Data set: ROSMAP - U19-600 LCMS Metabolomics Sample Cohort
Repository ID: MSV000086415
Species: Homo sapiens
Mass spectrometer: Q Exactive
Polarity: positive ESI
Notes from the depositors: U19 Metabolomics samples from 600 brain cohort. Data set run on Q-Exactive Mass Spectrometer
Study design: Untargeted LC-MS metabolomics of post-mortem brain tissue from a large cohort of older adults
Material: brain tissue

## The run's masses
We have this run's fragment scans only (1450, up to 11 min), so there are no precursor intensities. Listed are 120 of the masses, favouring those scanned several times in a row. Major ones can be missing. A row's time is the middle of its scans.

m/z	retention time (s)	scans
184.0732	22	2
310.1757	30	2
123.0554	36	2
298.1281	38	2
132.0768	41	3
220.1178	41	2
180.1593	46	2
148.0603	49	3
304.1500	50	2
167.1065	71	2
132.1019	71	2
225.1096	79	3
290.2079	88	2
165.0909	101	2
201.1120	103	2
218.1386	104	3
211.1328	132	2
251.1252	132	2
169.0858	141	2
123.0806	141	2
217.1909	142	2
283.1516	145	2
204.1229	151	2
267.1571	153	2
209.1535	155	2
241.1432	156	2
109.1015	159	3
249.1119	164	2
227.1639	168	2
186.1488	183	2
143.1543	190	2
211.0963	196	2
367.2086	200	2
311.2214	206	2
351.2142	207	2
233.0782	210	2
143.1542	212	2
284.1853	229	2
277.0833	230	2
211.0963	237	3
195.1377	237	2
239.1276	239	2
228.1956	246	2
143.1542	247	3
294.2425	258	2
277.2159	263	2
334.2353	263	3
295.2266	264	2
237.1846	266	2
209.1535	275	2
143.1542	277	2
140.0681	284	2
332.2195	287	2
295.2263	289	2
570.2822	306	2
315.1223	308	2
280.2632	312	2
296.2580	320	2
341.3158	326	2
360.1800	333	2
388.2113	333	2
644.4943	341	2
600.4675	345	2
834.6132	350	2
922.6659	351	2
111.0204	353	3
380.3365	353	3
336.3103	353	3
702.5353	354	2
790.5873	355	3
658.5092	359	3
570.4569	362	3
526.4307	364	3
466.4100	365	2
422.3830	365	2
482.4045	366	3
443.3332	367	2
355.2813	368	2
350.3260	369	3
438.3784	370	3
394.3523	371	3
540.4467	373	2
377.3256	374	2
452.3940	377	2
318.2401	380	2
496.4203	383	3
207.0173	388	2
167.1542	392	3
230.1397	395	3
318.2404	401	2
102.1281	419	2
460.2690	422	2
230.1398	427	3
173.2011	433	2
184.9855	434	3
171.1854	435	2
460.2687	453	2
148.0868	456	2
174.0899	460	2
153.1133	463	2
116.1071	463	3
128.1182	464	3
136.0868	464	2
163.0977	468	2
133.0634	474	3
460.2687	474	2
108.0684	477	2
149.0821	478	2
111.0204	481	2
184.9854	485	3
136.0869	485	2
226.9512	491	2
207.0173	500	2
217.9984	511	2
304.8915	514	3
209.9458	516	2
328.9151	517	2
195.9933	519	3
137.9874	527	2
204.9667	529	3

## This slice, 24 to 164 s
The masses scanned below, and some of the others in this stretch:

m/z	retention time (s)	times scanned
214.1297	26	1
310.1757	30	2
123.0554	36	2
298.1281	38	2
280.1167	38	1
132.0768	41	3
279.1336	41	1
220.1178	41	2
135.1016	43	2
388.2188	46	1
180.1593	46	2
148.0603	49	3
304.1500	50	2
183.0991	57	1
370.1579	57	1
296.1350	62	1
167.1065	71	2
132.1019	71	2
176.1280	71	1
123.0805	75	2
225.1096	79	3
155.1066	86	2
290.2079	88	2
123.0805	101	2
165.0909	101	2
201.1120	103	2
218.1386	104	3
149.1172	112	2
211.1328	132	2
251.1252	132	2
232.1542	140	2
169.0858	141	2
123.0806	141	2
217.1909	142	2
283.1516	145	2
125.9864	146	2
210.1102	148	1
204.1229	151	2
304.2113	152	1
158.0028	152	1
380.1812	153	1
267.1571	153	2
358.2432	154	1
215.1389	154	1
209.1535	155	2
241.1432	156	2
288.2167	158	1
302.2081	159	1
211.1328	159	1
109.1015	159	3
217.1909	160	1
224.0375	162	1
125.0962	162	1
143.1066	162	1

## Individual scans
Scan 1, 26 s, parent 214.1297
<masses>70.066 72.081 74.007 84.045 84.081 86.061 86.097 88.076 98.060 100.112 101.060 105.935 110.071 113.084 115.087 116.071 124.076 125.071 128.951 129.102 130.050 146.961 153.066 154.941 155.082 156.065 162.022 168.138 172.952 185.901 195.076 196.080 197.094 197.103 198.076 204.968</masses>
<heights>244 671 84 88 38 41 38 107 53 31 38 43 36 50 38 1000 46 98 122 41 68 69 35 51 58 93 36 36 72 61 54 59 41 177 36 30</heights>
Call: Composition C8H16N5O2+; not identified further.
Fragment ions:
- 197.103 = C8H13N4O2+ (loss of NH3)
- 155.082 = C7H11N2O2+ (loss of CH5N3)
- 129.102 = C6H13N2O+ (loss of C2H3N3O)
- 125.071 = C6H9N2O+ (loss of C2H7N3O)
- 116.071 = C5H10NO2+ (loss of C3H6N4)
- 98.060 = C5H8NO+
- 88.076 = C4H10NO+
- 86.061 = C4H8NO+
- 84.045 = C4H6NO+
- 72.081 = C4H10N+
- 70.066 = C4H8N+

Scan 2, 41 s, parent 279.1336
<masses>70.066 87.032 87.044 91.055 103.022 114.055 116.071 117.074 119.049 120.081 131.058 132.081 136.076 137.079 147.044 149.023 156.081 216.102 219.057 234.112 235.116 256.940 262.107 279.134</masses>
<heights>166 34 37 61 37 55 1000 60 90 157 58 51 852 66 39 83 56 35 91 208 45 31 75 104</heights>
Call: Neutral formula C14H18N2O4 ([M+H]+); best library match tyrosyl-proline, SMILES C(c1ccc(O)cc1)C(N)C(=O)N1CCCC1C(=O)O.
Fragment ions:
- 279.134 = C14H19N2O4+ (precursor)
- 262.107 = C14H16NO4+ (loss of NH3)
- 234.112 = C13H16NO3+ (loss of CH3NO)
- 216.102 = C13H14NO2+ (loss of CH5NO2)
- 156.081 = C11H10N+
- 147.044 = C9H7O2+
- 136.076 = C8H10NO+ tyrosine immonium
- 132.081 = C9H10N+
- 120.081 = C8H10N+ phenylalanine immonium
- 119.049 = C8H7O+
- 116.071 = C5H10NO2+ (piece *N1CCCC1C(=O)O)
- 114.055 = C5H8NO2+ (piece *N1CCCC1C(=O)O)
- 91.055 = C7H7+ benzyl/tropylium
- 70.066 = C4H8N+ pyrrolinium (proline/pyrrolidine immonium)

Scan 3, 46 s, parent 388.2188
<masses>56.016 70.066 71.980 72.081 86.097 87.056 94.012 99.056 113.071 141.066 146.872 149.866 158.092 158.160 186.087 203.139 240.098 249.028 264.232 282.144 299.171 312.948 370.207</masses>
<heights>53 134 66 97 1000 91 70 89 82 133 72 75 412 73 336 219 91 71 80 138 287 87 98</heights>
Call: Ion C16H30N5O6+, likely [M+H]+ of C16H29N5O6; structure open. Likely class: Polypeptides.
Fragment ions:
- 240.098 = C10H14N3O4+
- 203.139 = C9H19N2O3+
- 186.087 = C7H12N3O3+
- 158.092 = C6H12N3O2+
- 141.066 = C6H9N2O2+
- 113.071 = C5H9N2O+
- 99.056 = C4H7N2O+
- 87.056 = C3H7N2O+
- 86.097 = C5H12N+
- 72.081 = C4H10N+
- 70.066 = C4H8N+

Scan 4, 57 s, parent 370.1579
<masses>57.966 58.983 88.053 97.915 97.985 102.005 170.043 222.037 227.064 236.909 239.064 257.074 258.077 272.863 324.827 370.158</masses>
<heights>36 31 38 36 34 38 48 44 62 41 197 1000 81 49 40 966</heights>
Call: Ion C14H25N3NaO7+, likely [M+Na]+ of C14H25N3O7; structure open.
Fragment ions:
- 370.158 = C14H25N3NaO7+ (precursor)
- 257.074 = C8H14N2NaO6+
- 239.064 = C8H12N2NaO5+
- 227.064 = C7H12N2NaO5+
- 170.043 = C5H9NNaO4+

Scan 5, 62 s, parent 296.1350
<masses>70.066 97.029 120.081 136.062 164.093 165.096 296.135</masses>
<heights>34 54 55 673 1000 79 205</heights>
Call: Ion C12H18N5O4+, likely [M+H]+ of C12H17N5O4; structure open.
Fragment ions:
- 296.135 = C12H18N5O4+ (precursor)
- 164.093 = C7H10N5+
- 120.081 = C8H10N+
- 97.029 = C5H5O2+
Candidates for C12H17N5O4 [M+H]+, with the chance of each:
- n6-ethyladenosine, CCNc1ncnc2c1ncn2C1OC(CO)C(O)C1O: 0.37
- other: 0.63

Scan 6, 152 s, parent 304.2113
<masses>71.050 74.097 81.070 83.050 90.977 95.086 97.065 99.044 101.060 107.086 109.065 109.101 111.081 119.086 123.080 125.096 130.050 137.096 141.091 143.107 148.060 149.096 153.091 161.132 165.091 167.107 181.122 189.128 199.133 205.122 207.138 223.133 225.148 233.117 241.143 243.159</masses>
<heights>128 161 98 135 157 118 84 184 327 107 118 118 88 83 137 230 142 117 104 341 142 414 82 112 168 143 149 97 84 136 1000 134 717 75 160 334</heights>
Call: Ion C15H30NO5+, likely [M+NH4]+ of C15H26O5; structure open.
Fragment ions:
- 243.159 = C13H23O4+ (loss of C2H7NO)
- 241.143 = C13H21O4+
- 225.148 = C13H21O3+
- 223.133 = C13H19O3+
- 207.138 = C13H19O2+
- 205.122 = C13H17O2+
- 199.133 = C11H19O3+
- 189.128 = C13H17O+
- 167.107 = C10H15O2+
- 165.091 = C10H13O2+
- 161.132 = C12H17+
- 153.091 = C9H13O2+
- 149.096 = C10H13O+
- 143.107 = C8H15O2+
- 141.091 = C8H13O2+
- 137.096 = C9H13O+
- 125.096 = C8H13O+
- 123.080 = C8H11O+
- 119.086 = C9H11+
- 111.081 = C7H11O+
- 109.101 = C8H13+
- 109.065 = C7H9O+
- 107.086 = C8H11+
- 101.060 = C5H9O2+
- 99.044 = C5H7O2+
- 97.065 = C6H9O+
- 95.086 = C7H11+
- 83.050 = C5H7O+
- 81.070 = C6H9+
- 71.050 = C4H7O+

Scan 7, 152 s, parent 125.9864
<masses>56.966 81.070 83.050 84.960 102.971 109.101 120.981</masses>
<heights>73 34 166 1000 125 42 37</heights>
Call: Reads as calcium adduct ion (CaC3H4NO2+).

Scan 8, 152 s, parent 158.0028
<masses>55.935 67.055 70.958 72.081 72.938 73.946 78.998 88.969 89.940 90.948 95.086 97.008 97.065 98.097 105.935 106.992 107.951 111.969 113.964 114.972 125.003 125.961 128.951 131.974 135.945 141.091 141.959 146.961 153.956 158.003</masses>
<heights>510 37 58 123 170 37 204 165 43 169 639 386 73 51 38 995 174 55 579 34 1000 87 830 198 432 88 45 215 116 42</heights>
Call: Reads as iron adduct ion (FeC5H10O2+). This scan alone may not settle the call.

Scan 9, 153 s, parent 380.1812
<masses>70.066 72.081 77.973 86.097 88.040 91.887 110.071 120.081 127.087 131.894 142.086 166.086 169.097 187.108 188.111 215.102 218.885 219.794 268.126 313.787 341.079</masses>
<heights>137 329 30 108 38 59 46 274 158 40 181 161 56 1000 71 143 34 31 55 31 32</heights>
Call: [M+H]+ of C18H25N3O6; a weak lead is Asp-Val-Phe, CC(C)C(NC(=O)C(N)CC(=O)O)C(=O)NC(Cc1ccccc1)C(=O)O or something close to it.
Fragment ions:
- 215.102 = C9H15N2O4+
- 187.108 = C8H15N2O3+
- 169.097 = C8H13N2O2+
- 166.086 = C9H12NO2+
- 142.086 = C7H12NO2+
- 127.087 = C6H11N2O+
- 120.081 = C8H10N+
- 110.071 = C5H8N3+
- 86.097 = C5H12N+
- 72.081 = C4H10N+
- 70.066 = C4H8N+

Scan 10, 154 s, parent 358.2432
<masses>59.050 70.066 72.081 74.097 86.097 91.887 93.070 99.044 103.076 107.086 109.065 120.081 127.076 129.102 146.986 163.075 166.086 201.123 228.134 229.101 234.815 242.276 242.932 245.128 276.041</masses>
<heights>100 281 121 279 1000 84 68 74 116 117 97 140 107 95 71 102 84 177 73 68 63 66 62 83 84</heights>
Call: Fragments with one fitting formula: 129.102 C6H13N2O+, 127.076 C7H11O2+, 120.081 C8H10N+, 109.065 C7H9O+, 107.086 C8H11+, 103.076 C5H11O2+, 99.044 C5H7O2+, 93.070 C7H9+, 86.097 C5H12N+. No confident formula. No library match.

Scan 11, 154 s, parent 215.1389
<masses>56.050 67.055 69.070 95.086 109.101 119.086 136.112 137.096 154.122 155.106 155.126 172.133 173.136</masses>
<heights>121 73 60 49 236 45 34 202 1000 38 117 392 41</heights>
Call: Likely Dethiobiotin, CC1NC(=O)NC1CCCCCC(=O)O (C10H18N2O3, [M+H]+).
Fragment ions:
- 172.133 = C9H18NO2+ (loss of HNCO)
- 154.122 = C9H16NO+ (loss of CH3NO2)
- 137.096 = C9H13O+ (loss of CH6N2O2)
- 119.086 = C9H11+
- 109.101 = C8H13+
- 95.086 = C7H11+
- 69.070 = C5H9+
- 67.055 = C5H7+
- 56.050 = C3H6N+
Candidates for C10H18N2O3 [M+H]+, with the chance of each:
- Dethiobiotin, CC1NC(=O)NC1CCCCCC(=O)O: 0.78
- other: 0.22

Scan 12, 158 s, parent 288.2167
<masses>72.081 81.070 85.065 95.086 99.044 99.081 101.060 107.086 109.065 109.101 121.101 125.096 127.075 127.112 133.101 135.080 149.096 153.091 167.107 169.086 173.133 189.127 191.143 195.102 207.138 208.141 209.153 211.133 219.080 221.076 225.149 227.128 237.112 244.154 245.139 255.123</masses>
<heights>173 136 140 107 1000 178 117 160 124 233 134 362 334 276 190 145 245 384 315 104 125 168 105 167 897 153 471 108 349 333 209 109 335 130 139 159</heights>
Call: Ion C15H30NO4+, likely [M+NH4]+ of C15H26O4; structure open.
Fragment ions:
- 244.154 = C12H22NO4+ (loss of C3H8)
- 225.149 = C13H21O3+
- 211.133 = C12H19O3+
- 209.153 = C13H21O2+
- 207.138 = C13H19O2+
- 191.143 = C13H19O+
- 189.127 = C13H17O+
- 173.133 = C13H17+
- 153.091 = C9H13O2+
- 149.096 = C10H13O+
- 135.080 = C9H11O+
- 133.101 = C10H13+
- 127.112 = C8H15O+
- 127.075 = C7H11O2+
- 125.096 = C8H13O+
- 121.101 = C9H13+
- 109.101 = C8H13+
- 109.065 = C7H9O+
- 107.086 = C8H11+
- 101.060 = C5H9O2+
- 99.081 = C6H11O+
- 99.044 = C5H7O2+
- 95.086 = C7H11+
- 85.065 = C5H9O+
- 81.070 = C6H9+

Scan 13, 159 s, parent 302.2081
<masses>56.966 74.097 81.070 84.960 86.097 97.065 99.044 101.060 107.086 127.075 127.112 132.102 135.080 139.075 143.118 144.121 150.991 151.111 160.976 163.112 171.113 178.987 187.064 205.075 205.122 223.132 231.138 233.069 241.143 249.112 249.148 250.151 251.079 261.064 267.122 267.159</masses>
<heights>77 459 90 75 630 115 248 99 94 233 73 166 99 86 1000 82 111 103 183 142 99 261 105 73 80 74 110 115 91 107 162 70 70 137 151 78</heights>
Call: Ion C14H28N3O4+, likely [M+H]+ of C14H27N3O4; structure open.
Fragment ions:
- 241.143 = C13H21O4+ (loss of CH7N3)
- 171.113 = C8H15N2O2+
- 163.112 = C11H15O+
- 151.111 = C10H15O+
- 143.118 = C7H15N2O+
- 139.075 = C8H11O2+
- 135.080 = C9H11O+
- 132.102 = C6H14NO2+
- 127.112 = C8H15O+
- 127.075 = C7H11O2+
- 107.086 = C8H11+
- 101.060 = C5H9O2+
- 99.044 = C5H7O2+
- 97.065 = C6H9O+
- 86.097 = C5H12N+
- 81.070 = C6H9+
- 74.097 = C4H12N+

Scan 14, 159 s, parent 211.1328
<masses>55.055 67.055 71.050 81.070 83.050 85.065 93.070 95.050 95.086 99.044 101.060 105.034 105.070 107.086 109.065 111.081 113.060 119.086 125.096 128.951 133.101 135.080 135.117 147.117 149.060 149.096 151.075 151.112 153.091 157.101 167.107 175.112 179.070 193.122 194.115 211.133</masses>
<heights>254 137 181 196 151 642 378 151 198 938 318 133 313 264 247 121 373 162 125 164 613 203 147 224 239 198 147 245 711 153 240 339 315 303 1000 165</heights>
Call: Ion C12H19O3+, likely [M+H]+ of C12H18O3; structure open.
Fragment ions:
- 211.133 = C12H19O3+ (precursor)
- 193.122 = C12H17O2+ (loss of H2O)
- 175.112 = C12H15O+ (loss of 2 H2O)
- 167.107 = C10H15O2+ (loss of C2H4O)
- 157.101 = C12H13+ (loss of 3 H2O)
- 153.091 = C9H13O2+ (loss of C3H6O)
- 151.112 = C10H15O+ (loss of C2H4O2)
- 151.075 = C9H11O2+ (loss of C3H8O)
- 149.096 = C10H13O+ (loss of C2H6O2)
- 149.060 = C9H9O2+
- 147.117 = C11H15+ (loss of CH2O2 + H2O)
- 135.117 = C10H15+ (loss of C2H4O3)
- 135.080 = C9H11O+ (loss of C3H8O2)
- 133.101 = C10H13+ (loss of C2H6O3)
- 125.096 = C8H13O+ (loss of C4H6O2)
- 119.086 = C9H11+ (loss of C3H8O3)
- 113.060 = C6H9O2+ (loss of C6H10O)
- 111.081 = C7H11O+
- 109.065 = C7H9O+
- 107.086 = C8H11+
- 105.070 = C8H9+
- 105.034 = C7H5O+
- 101.060 = C5H9O2+
- 99.044 = C5H7O2+
- 95.086 = C7H11+
- 95.050 = C6H7O+
- 93.070 = C7H9+
- 85.065 = C5H9O+
- 83.050 = C5H7O+
- 81.070 = C6H9+
- 71.050 = C4H7O+
- 67.055 = C5H7+
- 55.055 = C4H7+

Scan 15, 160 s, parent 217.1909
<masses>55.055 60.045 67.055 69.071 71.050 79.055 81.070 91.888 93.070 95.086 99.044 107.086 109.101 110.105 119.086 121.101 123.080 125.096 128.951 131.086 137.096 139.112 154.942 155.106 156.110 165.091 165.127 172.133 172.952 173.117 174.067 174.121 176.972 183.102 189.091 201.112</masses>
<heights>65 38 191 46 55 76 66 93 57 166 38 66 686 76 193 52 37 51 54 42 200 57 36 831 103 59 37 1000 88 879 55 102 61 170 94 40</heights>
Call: Ion formula probably C11H25N2O2+. This ion alone may not settle the call. Much of the strong signal is not assigned to this ion.

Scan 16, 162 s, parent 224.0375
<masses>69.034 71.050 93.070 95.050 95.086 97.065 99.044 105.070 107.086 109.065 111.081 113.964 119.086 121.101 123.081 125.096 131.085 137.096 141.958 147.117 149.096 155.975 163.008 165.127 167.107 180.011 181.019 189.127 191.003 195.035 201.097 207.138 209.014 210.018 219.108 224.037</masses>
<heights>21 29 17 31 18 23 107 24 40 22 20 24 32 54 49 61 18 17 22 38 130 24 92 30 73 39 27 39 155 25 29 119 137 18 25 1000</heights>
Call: Composition C10H10NO3S+; not identified further. This scan alone may not settle the call.

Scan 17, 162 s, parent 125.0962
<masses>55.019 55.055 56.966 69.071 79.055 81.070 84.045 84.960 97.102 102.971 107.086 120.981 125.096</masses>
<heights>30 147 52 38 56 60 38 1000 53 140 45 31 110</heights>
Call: Ion C8H13O+, likely [M+H]+ of C8H12O; structure open. Much of the strong signal is not assigned to this ion.

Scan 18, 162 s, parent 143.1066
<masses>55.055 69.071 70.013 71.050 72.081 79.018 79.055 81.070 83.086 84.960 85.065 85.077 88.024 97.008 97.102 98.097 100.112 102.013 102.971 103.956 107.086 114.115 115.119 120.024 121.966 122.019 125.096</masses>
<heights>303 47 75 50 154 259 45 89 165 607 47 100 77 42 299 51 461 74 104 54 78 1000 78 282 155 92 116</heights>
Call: Ion C8H15O2+, likely [M+H]+ of C8H14O2; structure open. Much of the strong signal is not assigned to this ion.

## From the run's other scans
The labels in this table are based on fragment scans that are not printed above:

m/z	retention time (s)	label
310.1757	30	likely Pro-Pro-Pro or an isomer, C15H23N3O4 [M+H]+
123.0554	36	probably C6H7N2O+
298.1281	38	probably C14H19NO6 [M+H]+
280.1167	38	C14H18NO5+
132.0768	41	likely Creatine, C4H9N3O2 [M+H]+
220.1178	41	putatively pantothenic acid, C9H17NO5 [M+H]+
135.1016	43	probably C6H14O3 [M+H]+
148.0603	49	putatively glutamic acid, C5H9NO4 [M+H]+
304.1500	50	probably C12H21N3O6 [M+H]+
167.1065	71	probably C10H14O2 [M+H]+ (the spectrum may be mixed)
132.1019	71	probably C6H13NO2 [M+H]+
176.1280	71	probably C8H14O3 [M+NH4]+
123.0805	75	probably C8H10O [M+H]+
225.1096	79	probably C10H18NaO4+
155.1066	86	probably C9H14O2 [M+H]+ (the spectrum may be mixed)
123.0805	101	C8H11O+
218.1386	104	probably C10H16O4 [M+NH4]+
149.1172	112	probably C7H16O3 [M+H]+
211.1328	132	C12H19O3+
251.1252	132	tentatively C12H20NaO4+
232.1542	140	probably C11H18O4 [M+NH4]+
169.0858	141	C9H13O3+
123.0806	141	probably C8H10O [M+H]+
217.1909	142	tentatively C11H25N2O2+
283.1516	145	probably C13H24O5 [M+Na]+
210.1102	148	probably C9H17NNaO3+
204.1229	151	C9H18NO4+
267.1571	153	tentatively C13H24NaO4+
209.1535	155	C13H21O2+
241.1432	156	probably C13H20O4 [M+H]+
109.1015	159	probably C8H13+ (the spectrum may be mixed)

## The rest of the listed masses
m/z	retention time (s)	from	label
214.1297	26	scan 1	C8H16N5O2+
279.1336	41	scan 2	putatively tyrosyl-proline, C14H18N2O4 [M+H]+
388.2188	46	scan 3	probably C16H29N5O6 [M+H]+
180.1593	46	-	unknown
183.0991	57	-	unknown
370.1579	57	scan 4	probably C14H25N3O7 [M+Na]+
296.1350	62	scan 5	probably C12H17N5O4 [M+H]+
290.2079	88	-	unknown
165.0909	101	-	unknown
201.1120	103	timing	probably [M+H]+ of the molecule that gives 218.1386 (C10H16O4)
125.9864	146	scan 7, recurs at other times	probably a calcium adduct ion (perhaps background, or a peak's tail)
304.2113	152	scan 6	probably C15H26O5 [M+NH4]+
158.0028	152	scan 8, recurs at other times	probably an iron adduct ion (perhaps background, or a peak's tail)
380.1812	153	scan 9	tentatively Asp-Val-Phe or an isomer, C18H25N3O6 [M+H]+
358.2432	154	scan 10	unknown
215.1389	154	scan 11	likely Dethiobiotin, C10H18N2O3 [M+H]+
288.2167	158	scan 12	probably C15H26O4 [M+NH4]+
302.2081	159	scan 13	probably C14H27N3O4 [M+H]+
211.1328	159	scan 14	probably C12H18O3 [M+H]+
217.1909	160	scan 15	tentatively C11H25N2O2+ (the spectrum may be mixed)
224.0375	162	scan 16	probably C10H10NO3S+
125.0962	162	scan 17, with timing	probably [M+H-H2O]+ of the molecule that gives 143.1066 (C8H14O2)
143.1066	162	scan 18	probably C8H14O2 [M+H]+ (the spectrum may be mixed)

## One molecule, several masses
- At 104 s, 2 masses probably come from one molecule, C10H16O4: 218.1386 [M+NH4]+ and 201.1120 [M+H]+.
- At 162 s, 2 masses probably come from one molecule, C8H14O2: 143.1066 [M+H]+ and 125.0962 [M+H-H2O]+.